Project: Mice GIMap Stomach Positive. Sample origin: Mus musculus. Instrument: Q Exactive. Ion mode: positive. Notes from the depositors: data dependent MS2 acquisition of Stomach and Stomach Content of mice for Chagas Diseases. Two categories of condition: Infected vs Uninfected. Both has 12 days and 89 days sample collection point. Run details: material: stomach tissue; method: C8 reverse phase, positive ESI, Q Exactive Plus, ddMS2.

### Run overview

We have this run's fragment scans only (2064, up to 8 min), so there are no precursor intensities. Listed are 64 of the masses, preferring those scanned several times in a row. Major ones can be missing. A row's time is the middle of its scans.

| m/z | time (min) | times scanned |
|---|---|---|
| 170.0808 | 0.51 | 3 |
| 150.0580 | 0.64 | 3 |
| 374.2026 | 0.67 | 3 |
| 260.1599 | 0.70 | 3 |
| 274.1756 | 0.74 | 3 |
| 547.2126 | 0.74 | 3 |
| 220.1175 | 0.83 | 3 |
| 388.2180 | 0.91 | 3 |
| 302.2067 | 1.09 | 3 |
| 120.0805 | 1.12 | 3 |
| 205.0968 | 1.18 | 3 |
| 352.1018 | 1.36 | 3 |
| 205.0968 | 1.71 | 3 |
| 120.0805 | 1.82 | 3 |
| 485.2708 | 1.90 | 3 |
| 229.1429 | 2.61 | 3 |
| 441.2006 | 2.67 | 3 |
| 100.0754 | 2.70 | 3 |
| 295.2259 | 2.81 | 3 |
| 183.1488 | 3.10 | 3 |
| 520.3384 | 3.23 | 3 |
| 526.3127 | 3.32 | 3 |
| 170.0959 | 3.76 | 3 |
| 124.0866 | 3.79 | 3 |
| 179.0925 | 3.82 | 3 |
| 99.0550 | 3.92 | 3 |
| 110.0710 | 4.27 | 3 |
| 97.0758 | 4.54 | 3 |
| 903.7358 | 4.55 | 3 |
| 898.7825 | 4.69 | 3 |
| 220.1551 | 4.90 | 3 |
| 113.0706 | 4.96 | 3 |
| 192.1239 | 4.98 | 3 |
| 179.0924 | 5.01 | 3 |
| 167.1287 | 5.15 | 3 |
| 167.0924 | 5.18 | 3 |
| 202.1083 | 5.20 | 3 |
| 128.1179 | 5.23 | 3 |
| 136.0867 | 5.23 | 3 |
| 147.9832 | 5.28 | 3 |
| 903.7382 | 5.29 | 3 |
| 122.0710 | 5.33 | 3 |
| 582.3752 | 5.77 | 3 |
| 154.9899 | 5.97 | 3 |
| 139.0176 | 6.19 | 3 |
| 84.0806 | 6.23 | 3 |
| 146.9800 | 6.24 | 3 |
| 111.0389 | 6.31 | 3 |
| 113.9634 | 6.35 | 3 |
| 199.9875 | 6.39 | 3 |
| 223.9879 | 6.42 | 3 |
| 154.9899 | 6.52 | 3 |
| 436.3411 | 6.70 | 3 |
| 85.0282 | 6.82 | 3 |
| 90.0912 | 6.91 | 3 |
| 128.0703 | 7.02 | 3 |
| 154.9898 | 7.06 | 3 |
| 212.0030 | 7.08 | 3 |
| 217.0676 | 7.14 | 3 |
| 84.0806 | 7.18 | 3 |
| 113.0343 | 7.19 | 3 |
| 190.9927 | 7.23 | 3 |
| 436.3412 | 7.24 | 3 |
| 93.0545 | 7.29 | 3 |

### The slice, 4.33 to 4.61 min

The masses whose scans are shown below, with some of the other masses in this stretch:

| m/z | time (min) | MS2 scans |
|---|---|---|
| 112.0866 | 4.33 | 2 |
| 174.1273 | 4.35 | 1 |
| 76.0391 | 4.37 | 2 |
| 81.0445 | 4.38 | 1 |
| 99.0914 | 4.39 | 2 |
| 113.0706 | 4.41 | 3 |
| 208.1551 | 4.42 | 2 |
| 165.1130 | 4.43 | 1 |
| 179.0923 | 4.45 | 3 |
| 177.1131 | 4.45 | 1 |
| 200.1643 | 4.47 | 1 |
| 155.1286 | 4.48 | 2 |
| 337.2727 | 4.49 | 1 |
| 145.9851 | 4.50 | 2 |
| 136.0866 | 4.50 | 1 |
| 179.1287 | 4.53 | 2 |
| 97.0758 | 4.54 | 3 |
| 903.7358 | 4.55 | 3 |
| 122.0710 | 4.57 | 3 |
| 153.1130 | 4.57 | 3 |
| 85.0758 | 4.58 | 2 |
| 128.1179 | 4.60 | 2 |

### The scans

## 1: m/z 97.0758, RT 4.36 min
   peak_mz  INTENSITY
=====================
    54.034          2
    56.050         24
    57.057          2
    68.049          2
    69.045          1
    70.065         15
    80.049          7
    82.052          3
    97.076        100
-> Composition C5H9N2+; not identified further.
Annotated peaks: 97.076: precursor | 80.049: C5H6N+ (NH3 lost) | 70.065: C4H8N+ (HCN lost) | 69.045: C3H5N2+ (C2H4 lost) | 68.049: C4H6N+ (CH3N lost) | 56.050: C3H6N+ (C2H3N lost) | 54.034: C3H4N+ (C2H5N lost)

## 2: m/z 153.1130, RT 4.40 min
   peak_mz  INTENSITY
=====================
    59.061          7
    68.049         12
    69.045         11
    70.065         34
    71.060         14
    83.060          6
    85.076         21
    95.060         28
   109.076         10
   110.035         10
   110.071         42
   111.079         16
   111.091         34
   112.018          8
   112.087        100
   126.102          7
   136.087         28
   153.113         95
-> Composition C7H13N4+; not identified further.
Annotated peaks: 153.113: precursor | 136.087: C7H10N3+ (NH3 lost) | 126.102: C6H12N3+ (HCN lost) | 112.087: C5H10N3+ (C2H3N lost) | 111.091: C6H11N2+ (CH2N2 lost) | 110.071: C5H8N3+ (C2H5N lost) | 109.076: C6H9N2+ (CH4N2 lost) | 95.060: C5H7N2+ (C2H6N2 lost) | 85.076: C4H9N2+ (C3H4N2 lost) | 83.060: C4H7N2+ (C3H6N2 lost) | 71.060: C3H7N2+ (C4H6N2 lost) | 70.065: C4H8N+ (C3H5N3 lost) | 69.045: C3H5N2+ (C4H8N2 lost) | 68.049: C4H6N+ (C3H7N3 lost) | 59.061: C2H7N2+ (C5H6N2 lost)

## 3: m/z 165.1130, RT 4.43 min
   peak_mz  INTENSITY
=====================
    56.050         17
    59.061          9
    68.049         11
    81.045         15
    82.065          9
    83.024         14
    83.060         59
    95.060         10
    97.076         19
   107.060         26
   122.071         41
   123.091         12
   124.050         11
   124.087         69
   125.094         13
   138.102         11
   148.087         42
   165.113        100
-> Composition C8H13N4+; not identified further.
Annotated peaks: 165.113: precursor | 148.087: C8H10N3+ (NH3 lost) | 138.102: C7H12N3+ (HCN lost) | 124.087: C6H10N3+ (C2H3N lost) | 123.091: C7H11N2+ (CH2N2 lost) | 122.071: C6H8N3+ (C2H5N lost) | 107.060: C6H7N2+ (C2H6N2 lost) | 97.076: C5H9N2+ (C3H4N2 lost) | 95.060: C5H7N2+ (C3H6N2 lost) | 83.060: C4H7N2+ (C4H6N2 lost) | 82.065: C5H8N+ (C3H5N3 lost) | 81.045: C4H5N2+ (C4H8N2 lost) | 68.049: C4H6N+ (C4H7N3 lost) | 59.061: C2H7N2+ | 56.050: C3H6N+

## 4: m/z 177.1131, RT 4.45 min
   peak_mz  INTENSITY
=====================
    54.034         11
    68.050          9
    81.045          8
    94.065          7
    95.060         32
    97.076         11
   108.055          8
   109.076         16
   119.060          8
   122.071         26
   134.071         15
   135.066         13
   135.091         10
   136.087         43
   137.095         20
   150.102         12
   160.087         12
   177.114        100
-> Composition C9H13N4+; not identified further.
Annotated peaks: 177.114: precursor | 160.087: C9H10N3+ (NH3 lost) | 150.102: C8H12N3+ (HCN lost) | 137.095: C7H11N3+• | 136.087: C7H10N3+ (C2H3N lost) | 135.091: C8H11N2+ (CH2N2 lost) | 135.066: C6H7N4+ (C3H6 lost) | 134.071: C7H8N3+ (C2H5N lost) | 122.071: C6H8N3+ (C3H5N lost) | 119.060: C7H7N2+ (C2H6N2 lost) | 109.076: C6H9N2+ (C3H4N2 lost) | 108.055: C5H6N3+ (C4H7N lost) | 97.076: C5H9N2+ (C4H4N2 lost) | 95.060: C5H7N2+ (C4H6N2 lost) | 94.065: C6H8N+ (C3H5N3 lost) | 81.045: C4H5N2+ (C5H8N2 lost) | 68.050: C4H6N+ | 54.034: C3H4N+

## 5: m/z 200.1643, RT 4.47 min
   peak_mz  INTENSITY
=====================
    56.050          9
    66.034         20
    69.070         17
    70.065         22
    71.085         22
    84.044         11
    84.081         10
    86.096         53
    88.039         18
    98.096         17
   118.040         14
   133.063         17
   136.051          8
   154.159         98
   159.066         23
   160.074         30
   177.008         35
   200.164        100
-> Composition C11H22NO2+; not identified further. Class: Carboxylic acids and derivatives.
Annotated peaks: 200.164: precursor | 154.159: C10H20N+ (CH2O2 lost) | 98.096: C6H12N+ | 88.039: C3H6NO2+ | 86.096: C5H12N+ | 84.081: C5H10N+ | 84.044: C4H6NO+ | 71.085: C5H11+ | 70.065: C4H8N+ | 69.070: C5H9+ | 66.034: C4H4N+ | 56.050: C3H6N+

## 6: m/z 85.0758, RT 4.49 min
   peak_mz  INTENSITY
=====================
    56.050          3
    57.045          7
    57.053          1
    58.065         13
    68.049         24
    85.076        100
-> Composition C4H9N2+; not identified further.
Annotated peaks: 85.076: precursor | 68.049: C4H6N+ (NH3 lost) | 58.065: C3H8N+ (HCN lost) | 57.045: C2H5N2+ (C2H4 lost) | 56.050: C3H6N+ (CH3N lost)

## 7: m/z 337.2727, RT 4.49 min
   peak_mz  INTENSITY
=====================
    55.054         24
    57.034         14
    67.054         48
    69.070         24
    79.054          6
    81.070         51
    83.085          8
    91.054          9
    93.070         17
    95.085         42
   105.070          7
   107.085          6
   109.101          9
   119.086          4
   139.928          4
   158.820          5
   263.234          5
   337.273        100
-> Composition C21H37O3+; not identified further.
Annotated peaks: 337.273: precursor | 119.086: C9H11+ | 109.101: C8H13+ | 107.085: C8H11+ | 105.070: C8H9+ | 95.085: C7H11+ | 93.070: C7H9+ | 91.054: C7H7+ | 83.085: C6H11+ | 81.070: C6H9+ | 79.054: C6H7+ | 69.070: C5H9+ | 67.054: C5H7+ | 57.034: C3H5O+ | 55.054: C4H7+

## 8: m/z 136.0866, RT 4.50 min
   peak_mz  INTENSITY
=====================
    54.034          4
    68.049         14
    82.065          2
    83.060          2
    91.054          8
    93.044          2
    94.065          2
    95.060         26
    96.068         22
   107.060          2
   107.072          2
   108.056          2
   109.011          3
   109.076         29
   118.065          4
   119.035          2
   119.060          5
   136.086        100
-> Composition C7H10N3+; not identified further.
Annotated peaks: 136.086: precursor | 119.060: C7H7N2+ (NH3 lost) | 109.076: C6H9N2+ (HCN lost) | 108.056: C5H6N3+ (C2H4 lost) | 107.060: C6H7N2+ (CH3N lost) | 95.060: C5H7N2+ (C2H3N lost) | 94.065: C6H8N+ (CH2N2 lost) | 93.044: C5H5N2+ (C2H5N lost) | 83.060: C4H7N2+ (C3H3N lost) | 82.065: C5H8N+ (C2H2N2 lost) | 68.049: C4H6N+ (C3H4N2 lost) | 54.034: C3H4N+ (C4H6N2 lost)

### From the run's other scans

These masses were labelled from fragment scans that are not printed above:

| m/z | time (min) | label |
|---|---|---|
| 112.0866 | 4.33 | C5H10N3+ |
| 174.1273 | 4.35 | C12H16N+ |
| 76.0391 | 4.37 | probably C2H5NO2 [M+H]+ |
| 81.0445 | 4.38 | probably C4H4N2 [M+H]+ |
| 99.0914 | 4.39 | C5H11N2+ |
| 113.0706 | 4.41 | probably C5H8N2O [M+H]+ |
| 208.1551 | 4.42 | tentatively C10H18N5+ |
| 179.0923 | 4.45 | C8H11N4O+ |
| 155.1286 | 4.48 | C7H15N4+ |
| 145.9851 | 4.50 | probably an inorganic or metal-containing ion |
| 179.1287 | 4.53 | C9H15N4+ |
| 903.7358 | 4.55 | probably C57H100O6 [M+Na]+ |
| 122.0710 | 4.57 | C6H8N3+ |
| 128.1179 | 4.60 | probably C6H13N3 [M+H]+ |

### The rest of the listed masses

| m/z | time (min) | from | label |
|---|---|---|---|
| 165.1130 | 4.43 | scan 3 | C8H13N4+ |
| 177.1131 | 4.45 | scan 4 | C9H13N4+ |
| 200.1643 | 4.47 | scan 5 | C11H22NO2+ |
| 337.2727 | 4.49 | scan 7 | C21H37O3+ |
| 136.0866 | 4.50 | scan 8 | C7H10N3+ |
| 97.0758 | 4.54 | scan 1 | C5H9N2+ |
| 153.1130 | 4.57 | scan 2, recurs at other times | C7H13N4+ (perhaps background, or a peak's tail) |
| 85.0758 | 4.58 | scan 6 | C4H9N2+ |